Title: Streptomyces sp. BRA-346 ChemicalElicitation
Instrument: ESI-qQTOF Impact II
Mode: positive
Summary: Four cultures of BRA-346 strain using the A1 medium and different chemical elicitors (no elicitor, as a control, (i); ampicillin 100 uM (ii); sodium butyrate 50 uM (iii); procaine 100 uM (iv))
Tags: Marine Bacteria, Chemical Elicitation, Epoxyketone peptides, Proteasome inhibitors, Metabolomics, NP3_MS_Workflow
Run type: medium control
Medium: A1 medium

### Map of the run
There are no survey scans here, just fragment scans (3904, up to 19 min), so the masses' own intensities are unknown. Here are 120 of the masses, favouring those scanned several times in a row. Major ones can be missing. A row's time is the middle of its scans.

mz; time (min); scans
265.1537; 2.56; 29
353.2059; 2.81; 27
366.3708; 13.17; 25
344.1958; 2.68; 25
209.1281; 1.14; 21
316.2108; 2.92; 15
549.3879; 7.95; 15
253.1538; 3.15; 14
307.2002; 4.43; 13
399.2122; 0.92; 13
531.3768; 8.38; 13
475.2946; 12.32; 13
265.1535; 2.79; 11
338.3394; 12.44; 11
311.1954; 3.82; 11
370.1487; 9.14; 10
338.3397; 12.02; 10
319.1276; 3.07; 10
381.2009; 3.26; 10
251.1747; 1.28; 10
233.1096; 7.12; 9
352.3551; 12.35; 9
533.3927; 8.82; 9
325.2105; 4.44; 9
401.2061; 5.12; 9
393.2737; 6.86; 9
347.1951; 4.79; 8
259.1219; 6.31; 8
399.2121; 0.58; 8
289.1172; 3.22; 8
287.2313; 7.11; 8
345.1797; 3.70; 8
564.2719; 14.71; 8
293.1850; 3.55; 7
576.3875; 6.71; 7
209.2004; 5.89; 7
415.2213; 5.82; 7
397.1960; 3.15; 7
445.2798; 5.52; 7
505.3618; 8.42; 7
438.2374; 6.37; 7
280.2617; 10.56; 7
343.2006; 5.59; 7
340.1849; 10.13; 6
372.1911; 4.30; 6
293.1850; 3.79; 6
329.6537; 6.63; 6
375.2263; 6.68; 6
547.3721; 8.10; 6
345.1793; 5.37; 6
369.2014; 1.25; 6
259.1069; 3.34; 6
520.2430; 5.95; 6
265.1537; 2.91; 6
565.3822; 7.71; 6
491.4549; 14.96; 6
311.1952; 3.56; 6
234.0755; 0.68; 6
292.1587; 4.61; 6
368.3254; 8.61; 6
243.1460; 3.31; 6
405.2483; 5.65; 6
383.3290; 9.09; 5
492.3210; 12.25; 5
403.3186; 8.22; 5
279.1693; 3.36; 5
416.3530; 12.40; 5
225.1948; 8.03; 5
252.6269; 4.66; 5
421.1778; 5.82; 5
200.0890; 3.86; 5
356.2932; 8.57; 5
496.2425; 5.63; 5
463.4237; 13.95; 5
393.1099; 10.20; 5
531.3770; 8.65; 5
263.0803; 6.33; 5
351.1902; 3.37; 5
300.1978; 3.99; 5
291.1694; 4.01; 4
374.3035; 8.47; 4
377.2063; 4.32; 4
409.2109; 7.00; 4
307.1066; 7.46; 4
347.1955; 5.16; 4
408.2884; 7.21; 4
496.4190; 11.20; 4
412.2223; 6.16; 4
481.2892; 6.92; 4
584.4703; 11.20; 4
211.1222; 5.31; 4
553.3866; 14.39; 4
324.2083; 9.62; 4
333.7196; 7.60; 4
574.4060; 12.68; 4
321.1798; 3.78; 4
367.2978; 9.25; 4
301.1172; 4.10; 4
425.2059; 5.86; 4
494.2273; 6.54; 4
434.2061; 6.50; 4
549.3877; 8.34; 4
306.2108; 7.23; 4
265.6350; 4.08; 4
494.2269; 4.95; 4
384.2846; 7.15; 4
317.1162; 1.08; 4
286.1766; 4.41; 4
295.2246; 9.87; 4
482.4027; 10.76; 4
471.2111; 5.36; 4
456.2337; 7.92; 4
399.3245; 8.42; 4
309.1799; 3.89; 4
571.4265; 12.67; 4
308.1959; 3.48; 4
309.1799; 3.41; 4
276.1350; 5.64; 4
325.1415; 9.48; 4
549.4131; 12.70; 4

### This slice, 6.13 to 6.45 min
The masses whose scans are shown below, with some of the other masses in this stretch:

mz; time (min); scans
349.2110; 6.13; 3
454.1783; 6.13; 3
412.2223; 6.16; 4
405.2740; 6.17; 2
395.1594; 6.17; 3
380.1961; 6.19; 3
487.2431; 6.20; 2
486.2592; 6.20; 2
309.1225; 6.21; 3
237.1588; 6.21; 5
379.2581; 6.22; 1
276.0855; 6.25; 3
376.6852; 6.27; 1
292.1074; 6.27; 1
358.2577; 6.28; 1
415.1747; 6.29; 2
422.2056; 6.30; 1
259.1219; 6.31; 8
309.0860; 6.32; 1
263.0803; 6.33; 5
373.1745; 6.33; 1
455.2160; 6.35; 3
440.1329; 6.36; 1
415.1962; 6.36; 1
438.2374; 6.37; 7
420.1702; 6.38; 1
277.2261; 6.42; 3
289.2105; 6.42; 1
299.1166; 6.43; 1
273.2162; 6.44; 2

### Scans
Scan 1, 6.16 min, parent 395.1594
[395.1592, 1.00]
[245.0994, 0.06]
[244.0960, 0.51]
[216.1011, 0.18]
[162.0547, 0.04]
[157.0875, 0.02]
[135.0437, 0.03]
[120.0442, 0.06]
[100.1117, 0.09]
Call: Ion C22H23N2O5+, likely [M+H]+ of C22H22N2O5; structure open. (p = 0.79).
Peak formulas, by exact mass:
m/z 100.1117 C6H14N+
m/z 135.0437 C8H7O2+
m/z 162.0547 C9H8NO2+
m/z 216.1011 C13H14NO2+ (loss of C9H9NO3)
m/z 244.0960 C14H14NO3+ (loss of C8H9NO2)
m/z 395.1592 C22H23N2O5+ (precursor)

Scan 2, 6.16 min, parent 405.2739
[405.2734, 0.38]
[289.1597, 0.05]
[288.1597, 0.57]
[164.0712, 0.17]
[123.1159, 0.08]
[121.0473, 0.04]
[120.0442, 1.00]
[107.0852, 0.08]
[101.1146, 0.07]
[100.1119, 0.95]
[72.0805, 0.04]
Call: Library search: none. No confident formula. Small ions: 123.1159 C9H15+, 107.0852 C8H11+, 100.1119 C6H14N+.

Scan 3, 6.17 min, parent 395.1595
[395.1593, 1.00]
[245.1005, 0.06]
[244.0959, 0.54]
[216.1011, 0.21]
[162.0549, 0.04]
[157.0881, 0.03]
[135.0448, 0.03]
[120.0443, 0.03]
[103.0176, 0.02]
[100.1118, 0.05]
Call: Ion C22H23N2O5+, likely [M+H]+ of C22H22N2O5; structure open. (p = 0.80).
Peak formulas, by exact mass:
m/z 100.1118 C6H14N+
m/z 162.0549 C9H8NO2+
m/z 216.1011 C13H14NO2+ (loss of C9H9NO3)
m/z 244.0959 C14H14NO3+ (loss of C8H9NO2)
m/z 395.1593 C22H23N2O5+ (precursor)

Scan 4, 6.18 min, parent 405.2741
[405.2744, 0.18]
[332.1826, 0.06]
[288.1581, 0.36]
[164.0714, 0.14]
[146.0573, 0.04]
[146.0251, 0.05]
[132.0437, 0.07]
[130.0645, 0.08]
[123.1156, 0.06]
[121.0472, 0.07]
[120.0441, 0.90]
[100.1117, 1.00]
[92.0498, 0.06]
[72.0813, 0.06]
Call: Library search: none. No confident formula. Small ions: 130.0645 C9H8N+, 100.1117 C6H14N+, 92.0498 C6H6N+, 72.0813 C4H10N+.

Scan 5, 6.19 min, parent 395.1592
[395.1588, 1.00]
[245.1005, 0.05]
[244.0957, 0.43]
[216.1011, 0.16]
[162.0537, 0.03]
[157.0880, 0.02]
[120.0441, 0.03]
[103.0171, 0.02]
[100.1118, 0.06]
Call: Ion C22H23N2O5+, likely [M+H]+ of C22H22N2O5; structure open. (p = 0.80). Likely class: Benzene and substituted derivatives.
Peak formulas, by exact mass:
m/z 100.1118 C6H14N+
m/z 162.0537 C9H8NO2+
m/z 216.1011 C13H14NO2+ (loss of C9H9NO3)
m/z 244.0957 C14H14NO3+ (loss of C8H9NO2)
m/z 395.1588 C22H23N2O5+ (precursor)

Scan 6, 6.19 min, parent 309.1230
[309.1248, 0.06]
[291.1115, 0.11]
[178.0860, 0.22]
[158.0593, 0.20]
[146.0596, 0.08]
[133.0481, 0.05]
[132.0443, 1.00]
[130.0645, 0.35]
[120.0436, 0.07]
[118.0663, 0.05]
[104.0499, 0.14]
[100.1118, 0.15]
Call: Ion C18H17N2O3+, likely [M+H]+ of C18H16N2O3; structure open. (p = 0.84).
Peak formulas, by exact mass:
m/z 104.0499 C7H6N+
m/z 130.0645 C9H8N+ (loss of C9H9NO3)
m/z 132.0443 C8H6NO+ (loss of C10H11NO2)
m/z 146.0596 C9H8NO+ (loss of C9H9NO2)
m/z 158.0593 C10H8NO+ (loss of C8H9NO2)
m/z 178.0860 C10H12NO2+ (loss of C8H5NO)
m/z 291.1115 C18H15N2O2+ (loss of H2O)
m/z 309.1248 C18H17N2O3+ (precursor)

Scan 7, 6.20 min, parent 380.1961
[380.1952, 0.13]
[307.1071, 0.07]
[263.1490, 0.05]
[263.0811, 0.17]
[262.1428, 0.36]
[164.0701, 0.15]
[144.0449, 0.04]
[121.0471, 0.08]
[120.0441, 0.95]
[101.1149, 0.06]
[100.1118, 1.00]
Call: Ion C22H26N3O3+, likely [M+H]+ of C22H25N3O3; structure open. (p = 0.97).
Ranked candidates for C22H25N3O3 [M+H]+:
CCN(CC)CCOC(=O)c1ccc(NC(=O)c2cc3ccccc3[nH]2)cc1 (in silico): 0.11
none of these: 0.89
Peak formulas, by exact mass:
m/z 100.1118 C6H14N+
m/z 164.0701 C9H10NO2+
m/z 262.1428 C15H20NO3+ (loss of C7H6N2)
m/z 263.0811 C16H11N2O2+ (loss of C6H15NO)
m/z 307.1071 C18H15N2O3+ (loss of C4H11N)
m/z 380.1952 C22H26N3O3+ (precursor)

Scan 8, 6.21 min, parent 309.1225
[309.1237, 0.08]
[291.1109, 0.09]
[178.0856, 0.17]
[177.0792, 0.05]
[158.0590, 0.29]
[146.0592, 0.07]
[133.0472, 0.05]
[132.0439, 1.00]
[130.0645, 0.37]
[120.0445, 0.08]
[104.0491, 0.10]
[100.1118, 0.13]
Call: Ion C18H17N2O3+, likely [M+H]+ of C18H16N2O3; structure open. (p = 0.84).
Peak formulas, by exact mass:
m/z 104.0491 C7H6N+
m/z 130.0645 C9H8N+ (loss of C9H9NO3)
m/z 132.0439 C8H6NO+ (loss of C10H11NO2)
m/z 146.0592 C9H8NO+ (loss of C9H9NO2)
m/z 158.0590 C10H8NO+ (loss of C8H9NO2)
m/z 178.0856 C10H12NO2+ (loss of C8H5NO)
m/z 291.1109 C18H15N2O2+ (loss of H2O)
m/z 309.1237 C18H17N2O3+ (precursor)

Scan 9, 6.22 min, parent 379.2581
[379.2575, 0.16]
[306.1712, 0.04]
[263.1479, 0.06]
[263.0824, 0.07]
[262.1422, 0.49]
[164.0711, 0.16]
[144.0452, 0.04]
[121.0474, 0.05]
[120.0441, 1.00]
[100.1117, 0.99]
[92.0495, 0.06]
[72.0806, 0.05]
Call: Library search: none. No confident formula. Small ions: 100.1117 C6H14N+, 92.0495 C6H6N+, 72.0806 C4H10N+.

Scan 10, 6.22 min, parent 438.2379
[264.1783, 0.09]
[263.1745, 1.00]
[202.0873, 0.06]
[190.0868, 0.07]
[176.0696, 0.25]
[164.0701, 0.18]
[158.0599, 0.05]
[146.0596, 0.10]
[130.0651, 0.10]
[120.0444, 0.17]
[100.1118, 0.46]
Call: Ion C25H32N3O4+, likely [M+H]+ of C25H31N3O4; structure open. This scan alone may not settle the call. (p = 0.80).
Peak formulas, by exact mass:
m/z 100.1118 C6H14N+
m/z 130.0651 C9H8N+
m/z 146.0596 C9H8NO+
m/z 158.0599 C10H8NO+
m/z 164.0701 C9H10NO2+
m/z 176.0696 C10H10NO2+
m/z 263.1745 C15H23N2O2+ (loss of C10H9NO2)

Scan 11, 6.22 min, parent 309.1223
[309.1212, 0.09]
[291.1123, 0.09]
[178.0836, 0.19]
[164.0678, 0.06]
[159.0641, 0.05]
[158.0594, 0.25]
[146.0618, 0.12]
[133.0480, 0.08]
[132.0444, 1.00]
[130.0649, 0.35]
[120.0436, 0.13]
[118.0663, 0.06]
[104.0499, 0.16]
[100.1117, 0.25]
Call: Ion C18H17N2O3+, likely [M+H]+ of C18H16N2O3; structure open. (p = 0.84).
Peak formulas, by exact mass:
m/z 104.0499 C7H6N+
m/z 130.0649 C9H8N+ (loss of C9H9NO3)
m/z 132.0444 C8H6NO+ (loss of C10H11NO2)
m/z 158.0594 C10H8NO+ (loss of C8H9NO2)
m/z 291.1123 C18H15N2O2+ (loss of H2O)
m/z 309.1212 C18H17N2O3+ (precursor)

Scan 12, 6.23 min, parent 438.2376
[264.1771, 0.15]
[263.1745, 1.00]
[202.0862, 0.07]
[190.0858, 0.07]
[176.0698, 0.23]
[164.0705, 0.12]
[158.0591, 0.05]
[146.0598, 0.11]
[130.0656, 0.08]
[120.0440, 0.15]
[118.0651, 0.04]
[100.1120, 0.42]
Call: Ion C25H32N3O4+, likely [M+H]+ of C25H31N3O4; structure open. This scan alone may not settle the call. (p = 0.88).
Peak formulas, by exact mass:
m/z 100.1120 C6H14N+
m/z 118.0651 C8H8N+
m/z 130.0656 C9H8N+
m/z 146.0598 C9H8NO+
m/z 158.0591 C10H8NO+
m/z 164.0705 C9H10NO2+
m/z 176.0698 C10H10NO2+
m/z 190.0858 C11H12NO2+
m/z 202.0862 C12H12NO2+
m/z 263.1745 C15H23N2O2+ (loss of C10H9NO2)

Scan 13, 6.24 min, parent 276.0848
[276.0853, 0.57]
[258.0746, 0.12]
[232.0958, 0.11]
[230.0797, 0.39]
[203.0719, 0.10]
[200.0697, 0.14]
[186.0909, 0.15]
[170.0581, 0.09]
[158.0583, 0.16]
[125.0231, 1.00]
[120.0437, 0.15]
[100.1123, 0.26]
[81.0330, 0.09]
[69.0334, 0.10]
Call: Ion C14H14NO5+, likely [M+H]+ of C14H13NO5; structure open. (p = 0.88).
Peak formulas, by exact mass:
m/z 69.0334 C4H5O+
m/z 81.0330 C5H5O+ (loss of C9H9NO4)
m/z 125.0231 C6H5O3+ (loss of C8H9NO2)
m/z 158.0583 C10H8NO+ (loss of C4H6O4)
m/z 170.0581 C11H8NO+ (loss of C3H6O4)
m/z 186.0909 C12H12NO+ (loss of C2H2O4)
m/z 200.0697 C12H10NO2+ (loss of C2H4O3)
m/z 230.0797 C13H12NO3+ (loss of CH2O2)
m/z 232.0958 C13H14NO3+ (loss of CO2)
m/z 258.0746 C14H12NO4+ (loss of H2O)
m/z 276.0853 C14H14NO5+ (precursor)

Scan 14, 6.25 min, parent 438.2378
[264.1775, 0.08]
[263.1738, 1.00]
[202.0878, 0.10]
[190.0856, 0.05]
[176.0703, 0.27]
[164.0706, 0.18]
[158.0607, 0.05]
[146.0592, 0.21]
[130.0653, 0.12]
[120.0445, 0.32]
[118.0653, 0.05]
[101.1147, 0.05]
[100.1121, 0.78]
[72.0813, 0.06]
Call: Ion C25H32N3O4+, likely [M+H]+ of C25H31N3O4; structure open. This scan alone may not settle the call. (p = 0.86).
Peak formulas, by exact mass:
m/z 72.0813 C4H10N+
m/z 100.1121 C6H14N+
m/z 118.0653 C8H8N+
m/z 130.0653 C9H8N+
m/z 146.0592 C9H8NO+
m/z 164.0706 C9H10NO2+
m/z 176.0703 C10H10NO2+
m/z 190.0856 C11H12NO2+
m/z 263.1738 C15H23N2O2+ (loss of C10H9NO2)

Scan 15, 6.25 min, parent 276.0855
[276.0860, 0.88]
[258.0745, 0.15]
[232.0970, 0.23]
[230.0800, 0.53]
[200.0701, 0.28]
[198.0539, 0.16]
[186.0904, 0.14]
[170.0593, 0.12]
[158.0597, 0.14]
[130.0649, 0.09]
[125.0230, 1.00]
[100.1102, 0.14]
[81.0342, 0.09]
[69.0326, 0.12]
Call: Ion C14H14NO5+, likely [M+H]+ of C14H13NO5; structure open. (p = 0.89).
Peak formulas, by exact mass:
m/z 69.0326 C4H5O+
m/z 81.0342 C5H5O+ (loss of C9H9NO4)
m/z 125.0230 C6H5O3+ (loss of C8H9NO2)
m/z 130.0649 C9H8N+ (loss of C5H6O5)
m/z 158.0597 C10H8NO+ (loss of C4H6O4)
m/z 170.0593 C11H8NO+ (loss of C3H6O4)
m/z 186.0904 C12H12NO+ (loss of C2H2O4)
m/z 198.0539 C12H8NO2+ (loss of C2H6O3)
m/z 200.0701 C12H10NO2+ (loss of C2H4O3)
m/z 230.0800 C13H12NO3+ (loss of CH2O2)
m/z 232.0970 C13H14NO3+ (loss of CO2)
m/z 258.0745 C14H12NO4+ (loss of H2O)
m/z 276.0860 C14H14NO5+ (precursor)

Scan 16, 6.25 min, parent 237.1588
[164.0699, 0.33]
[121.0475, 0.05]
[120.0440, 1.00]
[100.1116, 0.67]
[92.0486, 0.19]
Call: Procaine, C13H20N2O2, [M+H]+, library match (level 2). SMILES CCN(CC)CCOC(=O)c1ccc(N)cc1.
Peak formulas, by exact mass:
m/z 92.0486 C6H6N+ (loss of C7H15NO2)
m/z 100.1116 C6H14N+ (loss of C7H7NO2)
m/z 164.0699 C9H10NO2+ from *CCOC(=O)c1ccc(N)cc1

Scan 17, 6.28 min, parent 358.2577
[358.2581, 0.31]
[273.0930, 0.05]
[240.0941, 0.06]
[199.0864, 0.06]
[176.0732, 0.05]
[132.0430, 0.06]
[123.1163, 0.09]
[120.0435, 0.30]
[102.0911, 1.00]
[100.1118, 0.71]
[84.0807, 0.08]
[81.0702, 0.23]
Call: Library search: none. No confident formula. Small ions: 123.1163 C9H15+, 100.1118 C6H14N+, 84.0807 C5H10N+, 81.0702 C6H9+.

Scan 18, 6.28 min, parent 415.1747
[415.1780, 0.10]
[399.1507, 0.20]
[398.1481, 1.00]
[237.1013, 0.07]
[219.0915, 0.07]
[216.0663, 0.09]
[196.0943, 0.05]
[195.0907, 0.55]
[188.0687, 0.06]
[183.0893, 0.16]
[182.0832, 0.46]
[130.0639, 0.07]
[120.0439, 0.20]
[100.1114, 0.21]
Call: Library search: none. Tentative formulas, best first: C24H23N4O3+, score 0.75. Top candidate: [M+H]+ of C24H22N4O3. If C24H23N4O3+: peaks explained: 398.1481 C24H20N3O3+, 237.1013 C15H13N2O+, 219.0915 C15H11N2+, 195.0907 C13H11N2+, 188.0687 C11H10NO2+, 130.0639 C9H8N+, 100.1114 C6H14N+. Precursor loses NH3 to 398.1481.

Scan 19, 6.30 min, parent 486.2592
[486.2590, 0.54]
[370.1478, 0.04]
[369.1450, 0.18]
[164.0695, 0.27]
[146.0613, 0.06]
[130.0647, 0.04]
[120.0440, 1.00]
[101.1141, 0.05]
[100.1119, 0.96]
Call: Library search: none. Tentative formulas, best first: C23H40N3O6S+, score 0.10. Small ions: 100.1119 C6H14N+.

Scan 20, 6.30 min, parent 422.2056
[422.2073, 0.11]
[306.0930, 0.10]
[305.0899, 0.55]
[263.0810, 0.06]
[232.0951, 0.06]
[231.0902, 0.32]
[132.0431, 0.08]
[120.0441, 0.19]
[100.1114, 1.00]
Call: Ion formula probably C24H28N3O4+. (p = 0.79).
Peak formulas, by exact mass:
m/z 100.1114 C6H14N+
m/z 132.0431 C8H6NO+
m/z 231.0902 C16H11N2+ (loss of C8H17NO4)
m/z 263.0810 C16H11N2O2+ (loss of C8H17NO2)
m/z 305.0899 C18H13N2O3+ (loss of C6H15NO)
m/z 422.2073 C24H28N3O4+ (precursor)

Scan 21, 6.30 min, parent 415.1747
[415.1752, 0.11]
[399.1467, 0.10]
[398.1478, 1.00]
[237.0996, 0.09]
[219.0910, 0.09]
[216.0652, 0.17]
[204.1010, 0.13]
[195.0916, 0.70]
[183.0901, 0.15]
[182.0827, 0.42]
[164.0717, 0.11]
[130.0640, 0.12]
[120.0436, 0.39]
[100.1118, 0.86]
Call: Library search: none. Tentative formulas, best first: C24H23N4O3+, score 0.65; C21H27N4O3S+, score 0.19. Top candidate: [M+H]+ of C24H22N4O3. If C24H23N4O3+: assigned ions: 398.1478 C24H20N3O3+, 237.0996 C15H13N2O+, 219.0910 C15H11N2+, 216.0652 C12H10NO3+, 204.1010 C12H14NO2+, 195.0916 C13H11N2+, 183.0901 C12H11N2+, 130.0640 C9H8N+, 100.1118 C6H14N+. Precursor loses NH3 to 398.1478.

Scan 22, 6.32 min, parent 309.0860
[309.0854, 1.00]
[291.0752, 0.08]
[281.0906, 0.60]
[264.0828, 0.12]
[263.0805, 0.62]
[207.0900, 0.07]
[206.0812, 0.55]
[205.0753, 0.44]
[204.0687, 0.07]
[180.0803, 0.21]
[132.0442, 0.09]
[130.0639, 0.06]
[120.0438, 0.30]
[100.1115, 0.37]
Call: Tentatively Flazin, O=C(O)c1cc2c([nH]c3ccccc32)c(-c2ccc(CO)o2)n1 (C17H12N2O4, [M+H]+). (p = 0.67).
Ranked candidates for C17H12N2O4 [M+H]+:
Flazin, O=C(O)c1cc2c([nH]c3ccccc32)c(-c2ccc(CO)o2)n1: 0.67
O=C(O)c1ccc2c(=O)n3c(c(O)c2n1)-c1ccccc1CC3: 0.03
none of these: 0.30
Peak formulas, by exact mass:
m/z 130.0639 C9H8N+ (loss of C8H5NO4)
m/z 132.0442 C8H6NO+ (loss of C9H7NO3)
m/z 180.0803 C13H10N+ (loss of C4H3NO4)
m/z 205.0753 C14H9N2+ (loss of C3H4O4)
m/z 207.0900 C14H11N2+ (loss of C3H2O4)
m/z 263.0805 C16H11N2O2+ (loss of CH2O2)
m/z 281.0906 C16H13N2O3+ (loss of CO)
m/z 291.0752 C17H11N2O3+ (loss of H2O)
m/z 309.0854 C17H13N2O4+ (precursor)

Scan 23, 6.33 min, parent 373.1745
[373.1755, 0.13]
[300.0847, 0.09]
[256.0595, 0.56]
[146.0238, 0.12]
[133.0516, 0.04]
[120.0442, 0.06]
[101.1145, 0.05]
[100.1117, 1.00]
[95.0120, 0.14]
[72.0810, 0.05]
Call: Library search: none. No confident formula. Small ions: 100.1117 C6H14N+, 95.0120 C5H3O2+, 72.0810 C4H10N+.

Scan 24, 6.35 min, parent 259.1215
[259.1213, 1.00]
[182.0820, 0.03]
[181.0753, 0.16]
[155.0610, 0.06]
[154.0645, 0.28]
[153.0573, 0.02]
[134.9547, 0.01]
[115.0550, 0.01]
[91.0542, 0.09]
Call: Ion C18H15N2+, likely [M+H]+ of C18H14N2; structure open. (p = 0.99).
Ranked candidates for C18H14N2 [M+H]+:
1-benzyl-9H-pyrido[3,4-b]indole, c1ccc(Cc2nccc3c2[nH]c2ccccc23)cc1: 0.25
Marinoquinoline C, c1ccc(Cc2nc3ccccc3c3cc[nH]c23)cc1: 0.08
none of these: 0.67
Peak formulas, by exact mass:
m/z 91.0542 C7H7+ (loss of C11H8N2)
m/z 154.0645 C11H8N+ (loss of C7H7N)
m/z 181.0753 C12H9N2+ (loss of C6H6)
m/z 259.1213 C18H15N2+ (precursor)

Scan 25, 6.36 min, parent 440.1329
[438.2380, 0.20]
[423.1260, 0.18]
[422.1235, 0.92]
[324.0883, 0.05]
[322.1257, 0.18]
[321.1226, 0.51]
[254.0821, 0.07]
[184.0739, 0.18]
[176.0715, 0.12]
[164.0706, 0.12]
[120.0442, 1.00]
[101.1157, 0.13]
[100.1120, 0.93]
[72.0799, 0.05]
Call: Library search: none. No confident formula. Precursor loses H2O to 422.1235. Small ions: 100.1120 C6H14N+.

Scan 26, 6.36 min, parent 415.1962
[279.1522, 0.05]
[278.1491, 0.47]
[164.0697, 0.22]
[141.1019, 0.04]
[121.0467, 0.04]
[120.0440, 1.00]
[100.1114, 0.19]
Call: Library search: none. Tentative formulas, best first: C19H32N2O6P+, score 0.36. Small ions: 100.1114 C6H14N+.

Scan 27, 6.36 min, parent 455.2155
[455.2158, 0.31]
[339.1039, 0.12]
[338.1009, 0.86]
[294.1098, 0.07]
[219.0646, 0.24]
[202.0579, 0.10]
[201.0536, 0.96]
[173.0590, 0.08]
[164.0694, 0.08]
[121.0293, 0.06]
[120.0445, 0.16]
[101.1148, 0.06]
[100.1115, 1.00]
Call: Ion C25H31N2O6+, likely [M+H]+ of C25H30N2O6; structure open. (p = 0.94).
Peak formulas, by exact mass:
m/z 100.1115 C6H14N+
m/z 164.0694 C9H10NO2+
m/z 173.0590 C11H9O2+
m/z 201.0536 C12H9O3+
m/z 219.0646 C12H11O4+
m/z 294.1098 C18H16NO3+ (loss of C7H15NO3)
m/z 338.1009 C19H16NO5+ (loss of C6H15NO)
m/z 455.2158 C25H31N2O6+ (precursor)

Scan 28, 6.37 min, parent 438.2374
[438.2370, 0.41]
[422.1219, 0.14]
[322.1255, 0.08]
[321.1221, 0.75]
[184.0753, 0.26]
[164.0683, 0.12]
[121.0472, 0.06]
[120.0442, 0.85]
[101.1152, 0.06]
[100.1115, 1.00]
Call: Ion C25H32N3O4+, likely [M+H]+ of C25H31N3O4; structure open. (p = 0.99). Likely class: Benzene and substituted derivatives.
Peak formulas, by exact mass:
m/z 100.1115 C6H14N+
m/z 164.0683 C9H10NO2+
m/z 184.0753 C12H10NO+
m/z 321.1221 C19H17N2O3+ (loss of C6H15NO)
m/z 438.2370 C25H32N3O4+ (precursor)

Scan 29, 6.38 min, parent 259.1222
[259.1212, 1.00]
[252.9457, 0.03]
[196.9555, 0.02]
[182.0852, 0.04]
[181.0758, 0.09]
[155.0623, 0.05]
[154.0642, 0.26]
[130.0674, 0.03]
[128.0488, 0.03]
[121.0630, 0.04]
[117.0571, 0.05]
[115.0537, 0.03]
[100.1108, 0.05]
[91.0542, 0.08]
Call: Ion C18H15N2+, likely [M+H]+ of C18H14N2; structure open. (p = 0.95).
Ranked candidates for C18H14N2 [M+H]+:
1-benzyl-9H-pyrido[3,4-b]indole, c1ccc(Cc2nccc3c2[nH]c2ccccc23)cc1: 0.25
Marinoquinoline C, c1ccc(Cc2nc3ccccc3c3cc[nH]c23)cc1: 0.08
none of these: 0.67
Peak formulas, by exact mass:
m/z 91.0542 C7H7+ (loss of C11H8N2)
m/z 115.0537 C9H7+ (loss of C9H8N2)
m/z 128.0488 C9H6N+ (loss of C9H9N)
m/z 154.0642 C11H8N+ (loss of C7H7N)
m/z 181.0758 C12H9N2+ (loss of C6H6)
m/z 259.1212 C18H15N2+ (precursor)

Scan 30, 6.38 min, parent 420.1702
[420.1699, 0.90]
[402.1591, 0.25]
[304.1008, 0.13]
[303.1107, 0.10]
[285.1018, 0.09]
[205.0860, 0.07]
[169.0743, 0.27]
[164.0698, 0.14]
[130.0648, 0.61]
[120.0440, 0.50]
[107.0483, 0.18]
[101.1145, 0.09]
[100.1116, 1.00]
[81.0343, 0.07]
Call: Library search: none. Tentative formulas, best first: C21H24F2N3O4+, score 0.69. Top candidate: [M+H]+ of C21H23F2N3O4. If C21H24F2N3O4+: assigned ions: 402.1591 C21H22F2N3O3+, 169.0743 C11H9N2+, 107.0483 C7H7O+, 100.1116 C6H14N+. Precursor loses H2O to 402.1591.

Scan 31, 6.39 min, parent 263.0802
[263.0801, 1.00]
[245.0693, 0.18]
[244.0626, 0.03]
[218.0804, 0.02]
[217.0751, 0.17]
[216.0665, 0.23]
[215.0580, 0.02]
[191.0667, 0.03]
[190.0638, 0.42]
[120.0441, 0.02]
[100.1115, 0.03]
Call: Ion C16H11N2O2+, likely [M+H]+ of C16H10N2O2; structure open. (p = 0.94).
Ranked candidates for C16H10N2O2 [M+H]+:
5,8-dihydroquinolino[3,4-c]quinoline-6,7-dione, O=c1[nH]c2ccccc2c2c1c(=O)[nH]c1ccccc12: 0.13
6H-indolo[2,3-b]quinoline-4-carboxylic acid, O=C(O)c1cccc2cc3c(nc12)[nH]c1ccccc13: 0.08
5H-indolo[3,2-b]quinoline-11-carboxylic acid, O=C(O)c1c2nc3ccccc3c-2[nH]c2ccccc12: 0.06
none of these: 0.73
Peak formulas, by exact mass:
m/z 190.0638 C14H8N+ (loss of C2H3NO2)
m/z 217.0751 C15H9N2+ (loss of CH2O2)
m/z 245.0693 C16H9N2O+ (loss of H2O)
m/z 263.0801 C16H11N2O2+ (precursor)

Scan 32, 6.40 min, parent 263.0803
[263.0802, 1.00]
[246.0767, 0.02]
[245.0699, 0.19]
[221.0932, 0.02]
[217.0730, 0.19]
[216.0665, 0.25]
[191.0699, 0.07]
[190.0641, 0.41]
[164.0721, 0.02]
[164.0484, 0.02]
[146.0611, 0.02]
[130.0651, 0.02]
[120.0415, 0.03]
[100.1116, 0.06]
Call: Ion C16H11N2O2+, likely [M+H]+ of C16H10N2O2; structure open. (p = 0.93).
Ranked candidates for C16H10N2O2 [M+H]+:
5,8-dihydroquinolino[3,4-c]quinoline-6,7-dione, O=c1[nH]c2ccccc2c2c1c(=O)[nH]c1ccccc12: 0.13
6H-indolo[2,3-b]quinoline-4-carboxylic acid, O=C(O)c1cccc2cc3c(nc12)[nH]c1ccccc13: 0.08
5H-indolo[3,2-b]quinoline-11-carboxylic acid, O=C(O)c1c2nc3ccccc3c-2[nH]c2ccccc12: 0.06
none of these: 0.73
Peak formulas, by exact mass:
m/z 190.0641 C14H8N+ (loss of C2H3NO2)
m/z 217.0730 C15H9N2+ (loss of CH2O2)
m/z 245.0699 C16H9N2O+ (loss of H2O)
m/z 263.0802 C16H11N2O2+ (precursor)

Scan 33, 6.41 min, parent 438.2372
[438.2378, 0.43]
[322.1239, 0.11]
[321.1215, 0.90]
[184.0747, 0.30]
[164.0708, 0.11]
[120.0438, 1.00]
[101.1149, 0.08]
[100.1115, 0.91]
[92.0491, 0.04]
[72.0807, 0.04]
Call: Ion C25H32N3O4+, likely [M+H]+ of C25H31N3O4; structure open. (p = 0.99).
Peak formulas, by exact mass:
m/z 72.0807 C4H10N+
m/z 92.0491 C6H6N+
m/z 100.1115 C6H14N+
m/z 164.0708 C9H10NO2+
m/z 184.0747 C12H10NO+
m/z 321.1215 C19H17N2O3+ (loss of C6H15NO)
m/z 438.2378 C25H32N3O4+ (precursor)

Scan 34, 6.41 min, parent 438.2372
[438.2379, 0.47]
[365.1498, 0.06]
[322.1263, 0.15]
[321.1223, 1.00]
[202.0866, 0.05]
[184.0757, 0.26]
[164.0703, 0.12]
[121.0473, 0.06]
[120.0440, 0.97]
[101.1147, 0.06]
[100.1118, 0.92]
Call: Ion C25H32N3O4+, likely [M+H]+ of C25H31N3O4; structure open. (p = 0.99).
Peak formulas, by exact mass:
m/z 100.1118 C6H14N+
m/z 164.0703 C9H10NO2+
m/z 184.0757 C12H10NO+
m/z 202.0866 C12H12NO2+
m/z 321.1223 C19H17N2O3+ (loss of C6H15NO)
m/z 365.1498 C21H21N2O4+ (loss of C4H11N)
m/z 438.2379 C25H32N3O4+ (precursor)

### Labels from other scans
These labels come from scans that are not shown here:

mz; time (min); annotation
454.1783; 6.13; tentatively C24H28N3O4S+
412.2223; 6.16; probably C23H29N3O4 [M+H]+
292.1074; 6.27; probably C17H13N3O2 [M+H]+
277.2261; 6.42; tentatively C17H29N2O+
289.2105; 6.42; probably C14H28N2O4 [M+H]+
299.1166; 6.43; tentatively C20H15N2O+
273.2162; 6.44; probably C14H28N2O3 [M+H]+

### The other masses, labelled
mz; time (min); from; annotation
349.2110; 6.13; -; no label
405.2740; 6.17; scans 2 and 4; no label
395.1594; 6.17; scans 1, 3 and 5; probably C22H22N2O5 [M+H]+
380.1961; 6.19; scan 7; probably C22H25N3O3 [M+H]+
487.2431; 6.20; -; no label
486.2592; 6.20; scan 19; no label
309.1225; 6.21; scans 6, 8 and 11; probably C18H16N2O3 [M+H]+
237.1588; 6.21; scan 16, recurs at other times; putatively Procaine, C13H20N2O2 [M+H]+ (perhaps background, or a peak's tail)
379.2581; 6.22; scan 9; no label
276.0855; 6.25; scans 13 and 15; probably C14H13NO5 [M+H]+
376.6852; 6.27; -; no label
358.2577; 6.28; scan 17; no label
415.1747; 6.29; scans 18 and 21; no label
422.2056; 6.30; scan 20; tentatively C24H28N3O4+
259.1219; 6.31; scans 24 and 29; probably C18H14N2 [M+H]+
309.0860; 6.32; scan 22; tentatively Flazin, C17H12N2O4 [M+H]+
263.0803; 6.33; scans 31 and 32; probably C16H10N2O2 [M+H]+
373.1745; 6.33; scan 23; no label
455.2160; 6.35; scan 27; probably C25H30N2O6 [M+H]+
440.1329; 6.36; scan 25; no label
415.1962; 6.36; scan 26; no label
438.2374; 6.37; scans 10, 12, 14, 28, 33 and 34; probably C25H31N3O4 [M+H]+
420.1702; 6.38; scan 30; no label